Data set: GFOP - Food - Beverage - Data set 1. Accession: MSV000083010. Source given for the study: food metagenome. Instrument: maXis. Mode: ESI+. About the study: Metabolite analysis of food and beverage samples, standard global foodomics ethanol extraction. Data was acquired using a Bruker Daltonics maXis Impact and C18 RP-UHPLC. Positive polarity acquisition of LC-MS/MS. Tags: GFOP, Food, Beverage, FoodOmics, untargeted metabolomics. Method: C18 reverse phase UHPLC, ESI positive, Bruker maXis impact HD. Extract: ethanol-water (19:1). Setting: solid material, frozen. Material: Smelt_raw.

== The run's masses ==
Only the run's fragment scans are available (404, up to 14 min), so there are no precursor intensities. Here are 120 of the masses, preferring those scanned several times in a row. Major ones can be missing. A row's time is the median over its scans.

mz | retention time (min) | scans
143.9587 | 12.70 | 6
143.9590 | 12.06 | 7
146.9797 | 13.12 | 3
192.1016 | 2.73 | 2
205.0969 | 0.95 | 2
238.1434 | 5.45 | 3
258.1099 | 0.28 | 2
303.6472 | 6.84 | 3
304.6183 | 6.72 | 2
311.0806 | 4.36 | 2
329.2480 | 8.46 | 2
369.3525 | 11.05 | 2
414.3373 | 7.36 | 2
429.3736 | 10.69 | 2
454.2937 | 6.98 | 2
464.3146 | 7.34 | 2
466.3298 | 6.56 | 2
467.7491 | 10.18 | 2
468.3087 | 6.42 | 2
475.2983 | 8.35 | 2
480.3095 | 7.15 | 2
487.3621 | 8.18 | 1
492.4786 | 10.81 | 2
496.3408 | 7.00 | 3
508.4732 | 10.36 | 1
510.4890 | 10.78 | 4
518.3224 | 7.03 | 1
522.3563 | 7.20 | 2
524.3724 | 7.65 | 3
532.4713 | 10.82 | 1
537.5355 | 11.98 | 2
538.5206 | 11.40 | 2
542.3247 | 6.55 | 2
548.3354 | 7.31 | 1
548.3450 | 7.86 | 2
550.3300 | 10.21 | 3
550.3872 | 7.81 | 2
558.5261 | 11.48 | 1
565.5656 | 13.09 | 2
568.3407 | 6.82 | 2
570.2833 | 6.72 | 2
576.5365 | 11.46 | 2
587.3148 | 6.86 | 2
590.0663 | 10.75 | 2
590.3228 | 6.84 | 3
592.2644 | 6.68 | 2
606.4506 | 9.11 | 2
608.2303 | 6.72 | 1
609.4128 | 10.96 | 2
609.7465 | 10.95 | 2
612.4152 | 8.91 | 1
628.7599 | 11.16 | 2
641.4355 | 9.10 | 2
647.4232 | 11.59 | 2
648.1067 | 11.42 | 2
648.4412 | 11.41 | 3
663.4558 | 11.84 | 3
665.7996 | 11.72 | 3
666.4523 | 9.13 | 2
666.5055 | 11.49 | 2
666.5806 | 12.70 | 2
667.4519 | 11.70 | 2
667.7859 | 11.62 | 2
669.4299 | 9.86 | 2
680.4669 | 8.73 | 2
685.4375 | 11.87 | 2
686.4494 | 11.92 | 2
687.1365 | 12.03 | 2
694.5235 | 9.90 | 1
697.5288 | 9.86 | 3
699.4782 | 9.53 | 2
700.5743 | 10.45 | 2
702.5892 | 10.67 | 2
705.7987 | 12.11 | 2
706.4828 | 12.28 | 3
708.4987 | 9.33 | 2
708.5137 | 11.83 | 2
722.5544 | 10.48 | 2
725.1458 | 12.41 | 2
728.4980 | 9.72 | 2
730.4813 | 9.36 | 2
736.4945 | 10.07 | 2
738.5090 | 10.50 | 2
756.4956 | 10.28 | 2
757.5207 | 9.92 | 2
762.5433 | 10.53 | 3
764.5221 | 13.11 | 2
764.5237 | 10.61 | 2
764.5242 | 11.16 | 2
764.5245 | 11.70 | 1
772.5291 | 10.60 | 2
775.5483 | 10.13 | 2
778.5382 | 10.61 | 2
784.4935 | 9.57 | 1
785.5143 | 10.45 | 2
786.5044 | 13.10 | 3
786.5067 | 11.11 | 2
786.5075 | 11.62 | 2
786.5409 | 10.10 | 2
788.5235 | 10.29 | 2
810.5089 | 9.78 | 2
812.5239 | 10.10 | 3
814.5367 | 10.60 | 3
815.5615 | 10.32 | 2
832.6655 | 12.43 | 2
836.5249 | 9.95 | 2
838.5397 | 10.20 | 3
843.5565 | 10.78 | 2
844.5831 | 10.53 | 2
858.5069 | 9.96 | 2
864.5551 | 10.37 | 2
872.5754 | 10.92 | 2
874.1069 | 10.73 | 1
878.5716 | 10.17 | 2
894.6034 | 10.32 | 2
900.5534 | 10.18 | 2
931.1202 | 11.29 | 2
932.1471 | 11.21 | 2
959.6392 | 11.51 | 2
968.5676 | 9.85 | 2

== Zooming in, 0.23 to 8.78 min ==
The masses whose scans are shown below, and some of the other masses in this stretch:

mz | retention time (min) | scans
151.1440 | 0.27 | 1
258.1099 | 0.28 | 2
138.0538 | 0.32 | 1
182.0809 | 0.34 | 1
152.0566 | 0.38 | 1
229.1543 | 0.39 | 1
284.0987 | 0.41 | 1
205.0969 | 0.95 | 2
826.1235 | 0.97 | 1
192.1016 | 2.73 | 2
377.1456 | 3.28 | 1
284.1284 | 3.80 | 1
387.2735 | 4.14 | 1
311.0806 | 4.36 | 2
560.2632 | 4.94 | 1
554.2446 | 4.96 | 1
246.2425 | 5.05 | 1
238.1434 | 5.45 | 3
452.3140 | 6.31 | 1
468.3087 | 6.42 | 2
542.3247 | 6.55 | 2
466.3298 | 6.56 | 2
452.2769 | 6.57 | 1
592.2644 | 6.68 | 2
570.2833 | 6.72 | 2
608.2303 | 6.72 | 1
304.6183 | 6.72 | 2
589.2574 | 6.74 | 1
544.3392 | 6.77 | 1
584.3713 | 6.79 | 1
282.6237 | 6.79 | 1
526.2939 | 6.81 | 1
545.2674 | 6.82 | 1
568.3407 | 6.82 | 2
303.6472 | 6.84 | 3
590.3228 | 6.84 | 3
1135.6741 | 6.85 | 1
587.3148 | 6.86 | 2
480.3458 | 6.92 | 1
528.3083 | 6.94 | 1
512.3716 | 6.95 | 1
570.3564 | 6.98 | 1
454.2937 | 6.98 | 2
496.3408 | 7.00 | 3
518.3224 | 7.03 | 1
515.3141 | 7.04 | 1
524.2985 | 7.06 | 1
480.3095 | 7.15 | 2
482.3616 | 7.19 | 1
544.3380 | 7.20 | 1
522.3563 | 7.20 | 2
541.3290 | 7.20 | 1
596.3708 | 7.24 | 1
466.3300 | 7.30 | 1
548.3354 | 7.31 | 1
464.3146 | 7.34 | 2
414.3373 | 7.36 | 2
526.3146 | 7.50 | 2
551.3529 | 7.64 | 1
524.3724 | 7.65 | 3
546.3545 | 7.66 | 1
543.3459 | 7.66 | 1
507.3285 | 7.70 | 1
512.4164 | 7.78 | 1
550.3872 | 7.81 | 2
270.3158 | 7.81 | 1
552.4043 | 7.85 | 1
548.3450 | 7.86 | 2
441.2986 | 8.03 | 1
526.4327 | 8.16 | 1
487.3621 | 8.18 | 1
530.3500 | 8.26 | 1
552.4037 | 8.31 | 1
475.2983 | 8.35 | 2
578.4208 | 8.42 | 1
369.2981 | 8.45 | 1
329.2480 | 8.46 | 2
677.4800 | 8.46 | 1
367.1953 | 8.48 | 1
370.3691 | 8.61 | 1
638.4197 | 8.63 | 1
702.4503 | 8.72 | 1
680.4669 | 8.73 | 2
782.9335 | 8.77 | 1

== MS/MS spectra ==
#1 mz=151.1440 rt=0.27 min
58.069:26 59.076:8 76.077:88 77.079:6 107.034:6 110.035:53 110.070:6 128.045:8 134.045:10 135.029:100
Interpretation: Ion formula C6H19N2O2+; adduct and structure open. A better scan would help confirm this. Some main peaks are unassigned, so the spectrum may be mixed.

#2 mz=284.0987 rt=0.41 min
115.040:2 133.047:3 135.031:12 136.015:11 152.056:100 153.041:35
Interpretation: Ion C10H14N5O5+, likely [M+H]+ of C10H13N5O5; structure open. Confidence 0.99.
Fragment ions: 135.031 = C5H3N4O+ | 136.015 = C7H4O3+• | 152.056 = C4H10NO5+ | 153.041 = C5H5N4O2+
Candidates for C10H13N5O5 [M+H]+, with the chance of each: Guanosine, Nc1nc2c(ncn2C2OC(CO)C(O)C2O)c(=O)[nH]1: 0.43 | not listed: 0.57

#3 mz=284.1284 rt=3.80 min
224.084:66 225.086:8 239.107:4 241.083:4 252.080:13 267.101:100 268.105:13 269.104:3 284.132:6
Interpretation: Ion formula C17H18NO3+; adduct and structure open. Confidence 0.99.
Fragment ions: 224.084 = C15H12O2+• | 267.101 = C17H15O3+ | 284.132 = C17H18NO3+ precursor

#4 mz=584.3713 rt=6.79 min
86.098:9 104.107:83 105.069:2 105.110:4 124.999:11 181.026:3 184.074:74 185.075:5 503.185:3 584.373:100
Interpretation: [M+H]+ of LPC 23:5, C31H54NO7P (rule-based lipid annotation).
Fragment ions: 104.107 = C5H14NO+ | 124.999 = C2H6O4P+ | 584.373 = C31H55NO7P+ precursor

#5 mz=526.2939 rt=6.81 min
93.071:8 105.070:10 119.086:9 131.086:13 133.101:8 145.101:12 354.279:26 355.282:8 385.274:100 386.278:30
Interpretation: Fragments are those of a lysophosphatidylethanolamine. Mass fits LPE 22:6, C27H44NO7P, as [M+H]+.
Fragment ions: 93.071 = C7H9+ | 105.070 = C8H9+ | 119.086 = C9H11+ | 131.086 = C10H11+ | 133.101 = C10H13+ | 145.101 = C11H13+ | 354.279 = C24H36NO+ | 385.274 = C25H37O3+

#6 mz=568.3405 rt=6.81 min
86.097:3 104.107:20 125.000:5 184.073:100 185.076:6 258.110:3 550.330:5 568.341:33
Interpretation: [M+H]+ of LPC 22:6, C30H50NO7P (rule-based lipid annotation).
Fragment ions: 104.107 = C5H14NO+ | 125.000 = C2H6O4P+ | 550.330 = C30H49NO6P+ | 568.341 = C30H51NO7P+ precursor

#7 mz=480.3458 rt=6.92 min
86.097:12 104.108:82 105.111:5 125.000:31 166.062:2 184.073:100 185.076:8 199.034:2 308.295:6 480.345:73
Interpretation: Ion C24H51NO6P+, likely [M+H]+ of C24H50NO6P; structure open. Confidence 0.97.
Fragment ions: 86.097 = C5H12N+ | 104.108 = C5H14NO+ | 125.000 = C2H6O4P+ | 308.295 = C20H38NO+ | 480.345 = C24H51NO6P+ precursor

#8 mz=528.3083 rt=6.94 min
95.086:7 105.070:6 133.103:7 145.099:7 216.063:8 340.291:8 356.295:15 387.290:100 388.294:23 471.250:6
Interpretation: Level 3: LPE 22:5 | C27H46NO7P | [M+H]+.
Fragment ions: 95.086 = C7H11+ | 105.070 = C8H9+ | 216.063 = C5H15NO6P+ | 356.295 = C24H38NO+ | 387.290 = C25H39O3+ | 471.250 = C24H40O7P+

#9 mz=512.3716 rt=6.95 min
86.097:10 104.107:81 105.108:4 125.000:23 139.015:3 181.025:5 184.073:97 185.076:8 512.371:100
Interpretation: Ion formula C25H55NO7P+; adduct and structure open. Confidence 0.99.
Fragment ions: 86.097 = C5H12N+ | 104.107 = C5H14NO+ | 125.000 = C2H6O4P+ | 181.025 = C5H10O5P+ | 512.371 = C25H55NO7P+ precursor

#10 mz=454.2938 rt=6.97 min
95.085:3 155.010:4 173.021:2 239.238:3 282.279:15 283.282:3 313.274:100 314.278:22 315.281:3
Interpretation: LPE 16:0, C21H44NO7P, [M+H]+; lysophosphatidylethanolamine by its class-specific fragments.
Fragment ions: 282.279 = C18H36NO+ | 313.274 = C19H37O3+

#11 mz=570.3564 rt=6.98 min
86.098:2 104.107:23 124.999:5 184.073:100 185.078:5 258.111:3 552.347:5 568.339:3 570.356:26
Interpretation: LPC 22:5, C30H52NO7P, [M+H]+; lysophosphatidylcholine by its class-specific fragments.
Fragment ions: 104.107 = C5H14NO+ | 124.999 = C2H6O4P+ | 552.347 = C30H51NO6P+ | 570.356 = C30H53NO7P+ precursor

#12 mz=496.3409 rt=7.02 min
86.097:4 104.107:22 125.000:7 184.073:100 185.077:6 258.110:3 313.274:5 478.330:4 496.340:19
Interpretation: Level 3: LPC 16:0 | C24H50NO7P | [M+H]+. Branching and the place of the chain on the backbone are not determined.
Fragment ions: 104.107 = C5H14NO+ | 125.000 = C2H6O4P+ | 313.274 = C19H37O3+ | 478.330 = C24H49NO6P+ | 496.340 = C24H51NO7P+ precursor

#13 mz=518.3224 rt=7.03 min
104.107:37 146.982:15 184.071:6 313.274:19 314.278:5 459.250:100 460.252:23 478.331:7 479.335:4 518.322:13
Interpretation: Elutes with scan 12, and the two masses fit one molecule, C24H50NO7P, as [M+H]+ there and [M+Na]+ here. Level 3: C24H50NO7P | [M+Na]+ | LPC 16:0 or isomer. The spectrum gives chain length, not branching or attachment site.
Fragment ions: 104.107 = C5H14NO+ | 146.982 = C2H5NaO4P+ | 313.274 = C19H37O3+ | 459.250 = C21H41NaO7P+

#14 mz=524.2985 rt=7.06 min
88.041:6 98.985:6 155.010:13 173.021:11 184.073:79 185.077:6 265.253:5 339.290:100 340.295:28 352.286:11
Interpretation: [M+H]+ of LPS 18:1, C24H46NO9P. Confidence 0.99.
Fragment ions: 98.985 = H4O4P+ | 155.010 = C3H8O5P+ | 173.021 = C3H10O6P+ | 265.253 = C18H33O+ | 339.290 = C21H39O3+ | 352.286 = C21H38NO3+

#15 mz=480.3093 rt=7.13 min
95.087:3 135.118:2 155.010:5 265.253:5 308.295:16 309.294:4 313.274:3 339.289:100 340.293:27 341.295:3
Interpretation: LPE 18:1, C23H46NO7P, [M+H]+; lysophosphatidylethanolamine by its class-specific fragments.
Fragment ions: 155.010 = C3H8O5P+ | 265.253 = C18H33O+ | 308.295 = C20H38NO+ | 339.289 = C21H39O3+

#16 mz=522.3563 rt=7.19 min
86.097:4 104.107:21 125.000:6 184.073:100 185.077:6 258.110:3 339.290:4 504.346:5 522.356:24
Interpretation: [M+H]+ of LPC 18:1, C26H52NO7P (rule-based lipid annotation).
Fragment ions: 104.107 = C5H14NO+ | 125.000 = C2H6O4P+ | 339.290 = C21H39O3+ | 504.346 = C26H51NO6P+ | 522.356 = C26H53NO7P+ precursor

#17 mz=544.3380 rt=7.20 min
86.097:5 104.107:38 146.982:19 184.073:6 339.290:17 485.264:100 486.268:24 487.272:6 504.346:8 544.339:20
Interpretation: Comes out with scan 16, and the two masses fit one molecule, C26H52NO7P, as [M+H]+ there and [M+Na]+ here. Tentative: LPC 18:1 (C26H52NO7P, [M+Na]+).
Fragment ions: 86.097 = C5H12N+ | 104.107 = C5H14NO+ | 146.982 = C2H5NaO4P+ | 339.290 = C21H39O3+ | 485.264 = C23H43NaO7P+

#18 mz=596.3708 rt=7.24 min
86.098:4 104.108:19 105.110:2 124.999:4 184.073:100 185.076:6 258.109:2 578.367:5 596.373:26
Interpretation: Level 3: LPC 24:6 | C32H54NO7P | [M+H]+.
Fragment ions: 104.108 = C5H14NO+ | 596.373 = C32H55NO7P+ precursor

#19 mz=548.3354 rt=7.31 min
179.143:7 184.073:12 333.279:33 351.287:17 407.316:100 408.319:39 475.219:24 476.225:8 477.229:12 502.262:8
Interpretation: Ion formula C27H51NO8P+; adduct and structure open. A better scan would help confirm this. Confidence 0.96.
Fragment ions: 179.143 = C12H19O+ | 333.279 = C22H37O2+ | 407.316 = C25H43O4+

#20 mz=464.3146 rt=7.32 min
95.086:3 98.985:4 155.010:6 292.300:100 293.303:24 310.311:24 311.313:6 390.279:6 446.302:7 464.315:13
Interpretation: Ion C23H47NO6P+, likely [M+H]+ of C23H46NO6P; structure open. Confidence 0.96.
Fragment ions: 155.010 = C3H8O5P+ | 292.300 = C20H38N+ | 310.311 = C20H40NO+ | 390.279 = C20H41NO4P+ | 446.302 = C23H45NO5P+ | 464.315 = C23H47NO6P+ precursor
Candidates for C23H46NO6P [M+H]+, with the chance of each: CCCCCC=CCC=CCCCCCCCCNCCOP(=O)(O)OCC(O)CO (in silico): 0.13 | not listed: 0.87

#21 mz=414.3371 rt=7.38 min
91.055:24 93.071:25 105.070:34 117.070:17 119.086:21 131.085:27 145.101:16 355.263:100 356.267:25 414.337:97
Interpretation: Probably FA 22:6 ester of choline, C27H44NO2, as [M]+. Confidence 0.73.
Fragment ions: 91.055 = C7H7+ | 93.071 = C7H9+ | 105.070 = C8H9+ | 117.070 = C9H9+ | 119.086 = C9H11+ | 131.085 = C10H11+ | 145.101 = C11H13+ | 355.263 = C24H35O2+ | 414.337 = C27H44NO2+ precursor

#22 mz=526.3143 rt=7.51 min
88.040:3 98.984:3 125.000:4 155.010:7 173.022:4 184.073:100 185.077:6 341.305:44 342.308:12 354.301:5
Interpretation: Tentatively the lipid LPS 18:0 (C24H48NO9P, [M+H]+). Confidence 0.58.
Fragment ions: 155.010 = C3H8O5P+ | 341.305 = C21H41O3+ | 354.301 = C21H40NO3+

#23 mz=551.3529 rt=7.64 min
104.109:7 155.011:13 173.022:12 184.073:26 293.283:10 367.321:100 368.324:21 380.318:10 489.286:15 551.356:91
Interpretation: Ion formula probably C29H52NaO8+. A better scan would help confirm this. Confidence 0.74.
Fragment ions: 367.321 = C23H43O3+ | 551.356 = C29H52NaO8+ precursor
Candidates for C29H52O8 [M+Na]+, with the chance of each: CCCCCCC(C)(C)c1ccc(OCCOCCOCCOCCOCCOCCOCCO)cc1: 0.26 | not listed: 0.74

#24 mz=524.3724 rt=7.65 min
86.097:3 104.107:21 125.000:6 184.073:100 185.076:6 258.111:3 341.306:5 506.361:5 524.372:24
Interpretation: Level 3: LPC 18:0 | C26H54NO7P | [M+H]+.
Fragment ions: 104.107 = C5H14NO+ | 125.000 = C2H6O4P+ | 341.306 = C21H41O3+ | 506.361 = C26H53NO6P+ | 524.372 = C26H55NO7P+ precursor

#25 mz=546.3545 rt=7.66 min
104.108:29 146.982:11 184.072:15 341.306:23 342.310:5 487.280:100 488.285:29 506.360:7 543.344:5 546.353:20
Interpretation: Elutes with scan 24, and together they fit one molecule, C26H54NO7P, as [M+H]+ there and [M+Na]+ here. C26H54NO7P, [M+Na]+: LPC 18:0 or an isomer (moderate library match).
Fragment ions: 104.108 = C5H14NO+ | 146.982 = C2H5NaO4P+ | 341.306 = C21H41O3+ | 487.280 = C23H45NaO7P+

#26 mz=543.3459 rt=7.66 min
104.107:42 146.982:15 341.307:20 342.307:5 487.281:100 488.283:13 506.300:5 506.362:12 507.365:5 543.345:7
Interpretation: Neutral losses: C4H8 to 487.281. By mass alone: 104.107 C5H14NO+. Often a marker: 104.107 (choline); isomers are possible.

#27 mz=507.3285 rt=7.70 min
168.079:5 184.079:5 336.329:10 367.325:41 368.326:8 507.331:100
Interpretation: Ion formula probably C27H48NaO7+. Another ion of the same compound would help confirm this.

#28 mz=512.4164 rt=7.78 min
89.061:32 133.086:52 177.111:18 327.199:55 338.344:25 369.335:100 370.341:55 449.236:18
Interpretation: Tentatively Dodecylheptaglycol, CCCCCCCCCCCCOCCOCCOCCOCCOCCOCCOCCO or a related isomer (C26H54O8, [M+NH4]+).

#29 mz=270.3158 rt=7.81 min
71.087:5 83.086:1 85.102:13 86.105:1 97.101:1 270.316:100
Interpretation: Ion formula C18H40N+; adduct and structure open. Confidence 1.00. Class: Organonitrogen compounds.
Fragment ions: 83.086 = C6H11+ | 85.102 = C6H13+ | 97.101 = C7H13+ | 270.316 = C18H40N+ precursor

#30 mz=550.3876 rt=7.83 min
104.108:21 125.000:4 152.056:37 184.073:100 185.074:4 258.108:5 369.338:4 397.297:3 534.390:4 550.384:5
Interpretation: lysophosphatidylcholine; LPC 20:1; C28H56NO7P; [M+H]+.
Fragment ions: 104.108 = C5H14NO+ | 125.000 = C2H6O4P+ | 550.384 = C28H57NO7P+ precursor

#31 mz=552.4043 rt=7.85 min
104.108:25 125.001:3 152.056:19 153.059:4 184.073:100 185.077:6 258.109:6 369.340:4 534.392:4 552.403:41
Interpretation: Level 3: LPC 20:0 | C28H58NO7P | [M+H]+.
Fragment ions: 104.108 = C5H14NO+ | 258.109 = C8H21NO6P+ | 534.392 = C28H57NO6P+ | 552.403 = C28H59NO7P+ precursor

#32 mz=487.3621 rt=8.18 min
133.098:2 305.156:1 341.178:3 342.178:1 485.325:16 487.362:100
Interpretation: Ion formula C25H52NaO7+; adduct and structure open. Another ion of the same compound would help confirm this.

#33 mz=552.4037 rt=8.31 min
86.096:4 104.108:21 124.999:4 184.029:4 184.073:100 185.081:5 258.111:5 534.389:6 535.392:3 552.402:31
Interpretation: Fragments are those of a lysophosphatidylcholine. Mass fits LPC 20:0, C28H58NO7P, as [M+H]+.
Fragment ions: 86.096 = C5H12N+ | 104.108 = C5H14NO+ | 185.081 = C9H13O4+ | 258.111 = C8H21NO6P+ | 552.402 = C28H59NO7P+ precursor

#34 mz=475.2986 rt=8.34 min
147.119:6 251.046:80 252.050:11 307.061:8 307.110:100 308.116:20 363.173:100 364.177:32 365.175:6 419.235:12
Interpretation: Ion C28H44O4P+, likely [M+H]+ of C28H43O4P; structure open. Confidence 0.90. Class: Organic phosphoric acids and derivatives.
Fragment ions: 251.046 = C12H12O4P+ | 307.110 = C16H20O4P+ | 363.173 = C20H28O4P+ | 419.235 = C24H36O4P+

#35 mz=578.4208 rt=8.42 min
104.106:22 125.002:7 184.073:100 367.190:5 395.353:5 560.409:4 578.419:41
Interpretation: Level 3: LPC 22:1 | C30H60NO7P | [M+H]+.
Fragment ions: 367.190 = C16H32O7P+ | 395.353 = C25H47O3+ | 578.419 = C30H61NO7P+ precursor

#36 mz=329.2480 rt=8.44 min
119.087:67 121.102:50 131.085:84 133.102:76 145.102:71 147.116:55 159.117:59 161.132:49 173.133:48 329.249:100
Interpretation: Ion formula C22H33O2+; adduct and structure open. Confidence 1.00.
Fragment ions: 119.087 = C9H11+ | 121.102 = C9H13+ | 131.085 = C10H11+ | 133.102 = C10H13+ | 145.102 = C11H13+ | 147.116 = C11H15+ | 159.117 = C12H15+ | 161.132 = C12H17+ | 173.133 = C13H17+ | 329.249 = C22H33O2+ precursor

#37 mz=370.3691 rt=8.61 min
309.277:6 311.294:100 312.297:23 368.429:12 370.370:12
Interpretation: Ion formula C23H48NO2+; adduct and structure open. Confidence 0.99.
Fragment ions: 311.294 = C20H39O2+ | 370.370 = C23H48NO2+ precursor

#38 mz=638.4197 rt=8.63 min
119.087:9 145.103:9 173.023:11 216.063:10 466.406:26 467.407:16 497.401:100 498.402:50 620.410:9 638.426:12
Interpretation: Tentatively the lipid LPE 30:6 (C35H60NO7P, [M+H]+). Confidence 0.70.
Fragment ions: 216.063 = C5H15NO6P+ | 466.406 = C32H52NO+ | 467.407 = C29H55O4+ | 497.401 = C33H53O3+ | 620.410 = C35H59NO6P+

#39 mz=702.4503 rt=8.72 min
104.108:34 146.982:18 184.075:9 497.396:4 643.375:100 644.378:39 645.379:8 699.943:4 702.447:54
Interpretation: Tentatively the lipid LPC 30:6 (C38H66NO7P, [M+Na]+). Another ion of the same compound would help confirm this. Confidence 0.66.
Fragment ions: 104.108 = C5H14NO+ | 146.982 = C2H5NaO4P+ | 643.375 = C35H57NaO7P+ | 702.447 = C38H66NNaO7P+ precursor

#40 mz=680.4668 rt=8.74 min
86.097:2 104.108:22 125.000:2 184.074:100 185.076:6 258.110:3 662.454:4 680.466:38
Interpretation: Comes out with scan 39, and the two masses fit one molecule, C38H66NO7P, as [M+Na]+ there and [M+H]+ here. Lipid: PC O-30:6 (C38H66NO7P, [M+H]+).
Fragment ions: 104.108 = C5H14NO+ | 662.454 = C38H65NO6P+ | 680.466 = C38H67NO7P+ precursor

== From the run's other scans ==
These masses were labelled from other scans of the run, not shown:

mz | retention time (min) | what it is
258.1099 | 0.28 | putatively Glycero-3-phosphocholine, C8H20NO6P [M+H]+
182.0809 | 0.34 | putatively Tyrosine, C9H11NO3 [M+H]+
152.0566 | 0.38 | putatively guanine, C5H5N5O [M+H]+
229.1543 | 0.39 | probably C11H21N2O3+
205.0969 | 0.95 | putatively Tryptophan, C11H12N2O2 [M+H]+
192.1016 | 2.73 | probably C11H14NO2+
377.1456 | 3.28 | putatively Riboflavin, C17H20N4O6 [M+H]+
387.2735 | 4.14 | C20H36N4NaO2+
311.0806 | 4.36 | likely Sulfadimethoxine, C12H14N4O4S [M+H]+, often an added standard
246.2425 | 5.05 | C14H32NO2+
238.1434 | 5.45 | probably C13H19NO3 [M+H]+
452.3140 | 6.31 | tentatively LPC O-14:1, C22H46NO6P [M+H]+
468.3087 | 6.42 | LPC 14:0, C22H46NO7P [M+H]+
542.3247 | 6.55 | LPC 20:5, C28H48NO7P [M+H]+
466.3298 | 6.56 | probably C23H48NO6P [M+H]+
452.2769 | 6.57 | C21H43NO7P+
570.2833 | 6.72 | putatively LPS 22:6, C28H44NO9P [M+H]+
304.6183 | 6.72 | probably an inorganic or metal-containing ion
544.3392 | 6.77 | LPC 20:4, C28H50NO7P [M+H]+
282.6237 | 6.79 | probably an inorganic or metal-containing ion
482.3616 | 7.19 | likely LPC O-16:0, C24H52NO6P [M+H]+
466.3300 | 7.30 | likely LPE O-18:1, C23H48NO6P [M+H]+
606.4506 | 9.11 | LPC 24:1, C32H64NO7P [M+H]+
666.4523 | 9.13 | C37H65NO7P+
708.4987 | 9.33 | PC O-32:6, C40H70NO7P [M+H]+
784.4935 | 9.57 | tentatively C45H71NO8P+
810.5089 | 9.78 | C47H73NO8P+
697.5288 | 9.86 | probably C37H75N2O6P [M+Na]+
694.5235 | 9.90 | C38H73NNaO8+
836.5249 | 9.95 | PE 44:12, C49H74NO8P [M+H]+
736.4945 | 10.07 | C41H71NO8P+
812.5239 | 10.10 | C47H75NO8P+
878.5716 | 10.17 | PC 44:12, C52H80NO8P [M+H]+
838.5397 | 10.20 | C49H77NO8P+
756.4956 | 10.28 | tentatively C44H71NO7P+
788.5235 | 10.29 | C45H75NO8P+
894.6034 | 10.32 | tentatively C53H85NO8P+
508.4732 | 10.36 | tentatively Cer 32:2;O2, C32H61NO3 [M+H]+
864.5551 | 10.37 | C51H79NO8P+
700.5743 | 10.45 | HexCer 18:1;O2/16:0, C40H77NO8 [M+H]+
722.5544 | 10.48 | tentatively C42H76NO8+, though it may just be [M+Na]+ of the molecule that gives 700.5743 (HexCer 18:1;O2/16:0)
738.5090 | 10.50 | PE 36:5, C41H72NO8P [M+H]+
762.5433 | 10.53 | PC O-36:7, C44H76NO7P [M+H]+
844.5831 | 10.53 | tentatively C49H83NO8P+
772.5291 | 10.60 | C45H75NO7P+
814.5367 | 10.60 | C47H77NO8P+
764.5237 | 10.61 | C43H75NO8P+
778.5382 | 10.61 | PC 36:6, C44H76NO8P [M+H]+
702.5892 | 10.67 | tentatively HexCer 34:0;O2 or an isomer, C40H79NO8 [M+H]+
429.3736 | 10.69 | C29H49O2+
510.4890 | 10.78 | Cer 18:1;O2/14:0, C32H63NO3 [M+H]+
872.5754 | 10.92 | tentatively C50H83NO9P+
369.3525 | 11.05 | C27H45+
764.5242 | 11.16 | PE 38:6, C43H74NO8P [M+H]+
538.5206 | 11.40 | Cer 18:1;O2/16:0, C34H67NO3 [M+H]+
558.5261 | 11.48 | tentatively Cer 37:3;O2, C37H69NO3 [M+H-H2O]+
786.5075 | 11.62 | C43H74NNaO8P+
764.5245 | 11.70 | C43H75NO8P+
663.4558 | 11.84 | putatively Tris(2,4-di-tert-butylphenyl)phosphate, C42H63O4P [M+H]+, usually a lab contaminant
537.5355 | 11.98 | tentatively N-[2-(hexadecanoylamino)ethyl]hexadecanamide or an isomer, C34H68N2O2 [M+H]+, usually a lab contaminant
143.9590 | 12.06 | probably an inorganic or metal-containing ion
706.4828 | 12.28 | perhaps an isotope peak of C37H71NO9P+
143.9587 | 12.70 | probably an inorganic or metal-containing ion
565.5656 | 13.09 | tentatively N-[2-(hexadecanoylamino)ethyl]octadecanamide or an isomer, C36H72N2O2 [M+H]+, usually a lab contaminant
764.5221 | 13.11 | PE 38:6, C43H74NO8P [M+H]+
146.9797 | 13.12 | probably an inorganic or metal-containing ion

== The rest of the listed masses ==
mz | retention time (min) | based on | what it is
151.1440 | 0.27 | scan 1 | probably C6H19N2O2+ (the spectrum may be mixed)
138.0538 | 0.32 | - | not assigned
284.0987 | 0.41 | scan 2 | probably C10H13N5O5 [M+H]+
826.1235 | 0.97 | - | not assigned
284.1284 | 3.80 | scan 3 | C17H18NO3+
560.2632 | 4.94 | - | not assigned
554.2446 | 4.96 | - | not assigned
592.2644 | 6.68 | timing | probably [M+Na]+ of the molecule that gives 570.2833 (putatively LPS 22:6)
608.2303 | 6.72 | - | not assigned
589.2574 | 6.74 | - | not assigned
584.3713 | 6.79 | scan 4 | LPC 23:5, C31H54NO7P [M+H]+
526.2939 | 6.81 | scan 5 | LPE 22:6, C27H44NO7P [M+H]+
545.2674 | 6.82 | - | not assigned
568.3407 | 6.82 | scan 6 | LPC 22:6, C30H50NO7P [M+H]+
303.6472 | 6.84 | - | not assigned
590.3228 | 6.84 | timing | probably [M+Na]+ of the molecule that gives 568.3407 (LPC 22:6)
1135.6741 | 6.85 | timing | probably [2M+H]+ of the molecule that gives 568.3407 (LPC 22:6)
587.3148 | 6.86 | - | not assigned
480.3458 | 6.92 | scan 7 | probably C24H50NO6P [M+H]+
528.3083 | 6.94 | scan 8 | LPE 22:5, C27H46NO7P [M+H]+
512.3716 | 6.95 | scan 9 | C25H55NO7P+
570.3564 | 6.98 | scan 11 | LPC 22:5, C30H52NO7P [M+H]+
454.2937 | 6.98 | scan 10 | LPE 16:0, C21H44NO7P [M+H]+
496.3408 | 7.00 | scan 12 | LPC 16:0, C24H50NO7P [M+H]+
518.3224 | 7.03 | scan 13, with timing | probably [M+Na]+ of the molecule that gives 496.3408 (LPC 16:0)
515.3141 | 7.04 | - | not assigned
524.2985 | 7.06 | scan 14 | LPS 18:1, C24H46NO9P [M+H]+
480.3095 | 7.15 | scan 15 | LPE 18:1, C23H46NO7P [M+H]+
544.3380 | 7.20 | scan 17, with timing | probably [M+Na]+ of the molecule that gives 522.3563 (LPC 18:1)
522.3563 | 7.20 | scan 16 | LPC 18:1, C26H52NO7P [M+H]+
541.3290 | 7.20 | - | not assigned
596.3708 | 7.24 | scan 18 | LPC 24:6, C32H54NO7P [M+H]+
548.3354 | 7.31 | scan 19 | probably C27H51NO8P+
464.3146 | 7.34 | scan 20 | probably C23H46NO6P [M+H]+
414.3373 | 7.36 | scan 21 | likely FA 22:6 ester of choline, C27H44NO2 [M]+
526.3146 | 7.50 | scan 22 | tentatively LPS 18:0, C24H48NO9P [M+H]+
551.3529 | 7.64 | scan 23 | tentatively C29H52NaO8+
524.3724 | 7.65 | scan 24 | LPC 18:0, C26H54NO7P [M+H]+
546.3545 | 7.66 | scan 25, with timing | probably [M+Na]+ of the molecule that gives 524.3724 (LPC 18:0)
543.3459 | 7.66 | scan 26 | not assigned
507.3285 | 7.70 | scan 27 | tentatively C27H48NaO7+
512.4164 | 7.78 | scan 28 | tentatively Dodecylheptaglycol or an isomer, C26H54O8 [M+NH4]+, usually a lab contaminant
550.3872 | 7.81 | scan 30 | LPC 20:1, C28H56NO7P [M+H]+
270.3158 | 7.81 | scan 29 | C18H40N+
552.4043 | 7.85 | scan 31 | LPC 20:0, C28H58NO7P [M+H]+
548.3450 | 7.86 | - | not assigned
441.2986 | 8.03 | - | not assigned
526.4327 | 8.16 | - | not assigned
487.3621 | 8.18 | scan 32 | probably C25H52NaO7+
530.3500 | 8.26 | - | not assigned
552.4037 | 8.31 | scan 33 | LPC 20:0, C28H58NO7P [M+H]+
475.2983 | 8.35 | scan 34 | probably C28H43O4P [M+H]+
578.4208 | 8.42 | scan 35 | LPC 22:1, C30H60NO7P [M+H]+
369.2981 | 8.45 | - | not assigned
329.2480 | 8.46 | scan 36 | C22H33O2+
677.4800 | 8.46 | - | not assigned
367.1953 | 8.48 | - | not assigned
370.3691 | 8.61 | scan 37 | C23H48NO2+
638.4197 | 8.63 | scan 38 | tentatively LPE 30:6, C35H60NO7P [M+H]+
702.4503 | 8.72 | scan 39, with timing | probably [M+Na]+ of the molecule that gives 680.4669 (PC O-30:6)
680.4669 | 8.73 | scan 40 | PC O-30:6, C38H66NO7P [M+H]+
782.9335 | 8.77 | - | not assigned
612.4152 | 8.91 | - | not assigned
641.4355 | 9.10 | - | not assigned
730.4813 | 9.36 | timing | probably [M+Na]+ of the molecule that gives 708.4987 (PC O-32:6)
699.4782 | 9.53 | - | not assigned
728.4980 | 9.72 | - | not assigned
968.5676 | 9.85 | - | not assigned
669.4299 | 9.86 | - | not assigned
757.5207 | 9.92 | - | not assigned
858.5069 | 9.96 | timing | probably [M+Na]+ of the molecule that gives 836.5249 (PE 44:12)
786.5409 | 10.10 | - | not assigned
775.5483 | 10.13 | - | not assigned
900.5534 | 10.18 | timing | probably [M+Na]+ of the molecule that gives 878.5716 (PC 44:12)
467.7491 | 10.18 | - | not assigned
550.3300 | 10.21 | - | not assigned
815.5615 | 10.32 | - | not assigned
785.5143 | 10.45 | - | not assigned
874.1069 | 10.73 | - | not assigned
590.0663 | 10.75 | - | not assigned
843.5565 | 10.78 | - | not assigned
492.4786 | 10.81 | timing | probably [M+H-H2O]+ of the molecule that gives 510.4890 (Cer 18:1;O2/14:0)
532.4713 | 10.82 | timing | probably [M+Na]+ of the molecule that gives 510.4890 (Cer 18:1;O2/14:0)
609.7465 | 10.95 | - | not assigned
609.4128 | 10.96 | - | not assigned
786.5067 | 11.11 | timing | probably [M+Na]+ of the molecule that gives 764.5242 (PE 38:6)
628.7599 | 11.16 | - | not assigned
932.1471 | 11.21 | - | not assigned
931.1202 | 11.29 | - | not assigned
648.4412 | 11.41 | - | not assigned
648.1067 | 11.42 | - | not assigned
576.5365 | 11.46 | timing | probably [M+H]+ of the molecule that gives 558.5261 (tentatively Cer 37:3;O2)
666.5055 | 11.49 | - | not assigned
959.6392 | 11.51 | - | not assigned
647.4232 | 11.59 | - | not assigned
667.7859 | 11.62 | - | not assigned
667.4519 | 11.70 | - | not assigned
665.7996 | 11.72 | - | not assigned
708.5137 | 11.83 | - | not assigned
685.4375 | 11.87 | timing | probably [M+Na]+ of the molecule that gives 663.4558 (putatively Tris(2,4-di-tert-butylphenyl)phosphate), usually a lab contaminant
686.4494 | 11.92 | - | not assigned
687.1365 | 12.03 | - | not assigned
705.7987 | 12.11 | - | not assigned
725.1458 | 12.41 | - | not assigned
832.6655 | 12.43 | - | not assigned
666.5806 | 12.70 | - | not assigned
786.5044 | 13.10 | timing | probably [M+Na]+ of the molecule that gives 764.5221 (PE 38:6)

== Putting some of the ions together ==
- At 6.72 min, 2 masses probably come from one molecule, putatively LPS 22:6 (C28H44NO9P): 570.2833 [M+H]+ and 592.2644 [M+Na]+.
- At 6.82 min, 3 masses probably come from one molecule, LPC 22:6 (C30H50NO7P): 568.3407 [M+H]+, 590.3228 [M+Na]+ and 1135.6741 [2M+H]+.
- At 7.00 min, 2 masses probably come from one molecule, LPC 16:0 (C24H50NO7P): 496.3408 [M+H]+ and 518.3224 [M+Na]+.
- At 7.20 min, 2 masses probably come from one molecule, LPC 18:1 (C26H52NO7P): 522.3563 [M+H]+ and 544.3380 [M+Na]+.
- At 7.65 min, 2 masses probably come from one molecule, LPC 18:0 (C26H54NO7P): 524.3724 [M+H]+ and 546.3545 [M+Na]+.
- At 8.73 min, 2 masses probably come from one molecule, PC O-30:6 (C38H66NO7P): 680.4669 [M+H]+ and 702.4503 [M+Na]+.
- At 9.33 min, 2 masses probably come from one molecule, PC O-32:6 (C40H70NO7P): 708.4987 [M+H]+ and 730.4813 [M+Na]+.
- At 9.95 min, 2 masses probably come from one molecule, PE 44:12 (C49H74NO8P): 836.5249 [M+H]+ and 858.5069 [M+Na]+.
- At 10.17 min, 2 masses probably come from one molecule, PC 44:12 (C52H80NO8P): 878.5716 [M+H]+ and 900.5534 [M+Na]+.
- At 10.78 min, 3 masses probably come from one molecule, Cer 18:1;O2/14:0 (C32H63NO3): 510.4890 [M+H]+, 532.4713 [M+Na]+ and 492.4786 [M+H-H2O]+.
- At 11.16 min, 2 masses probably come from one molecule, PE 38:6 (C43H74NO8P): 764.5242 [M+H]+ and 786.5067 [M+Na]+.
- At 11.48 min, 2 masses probably come from one molecule, tentatively Cer 37:3;O2 (C37H69NO3): 558.5261 [M+H-H2O]+ and 576.5365 [M+H]+.
- At 11.84 min, 2 masses probably come from one molecule, putatively Tris(2,4-di-tert-butylphenyl)phosphate (C42H63O4P), usually a lab contaminant: 663.4558 [M+H]+ and 685.4375 [M+Na]+.
- At 13.11 min, 2 masses probably come from one molecule, PE 38:6 (C43H74NO8P): 764.5221 [M+H]+ and 786.5044 [M+Na]+.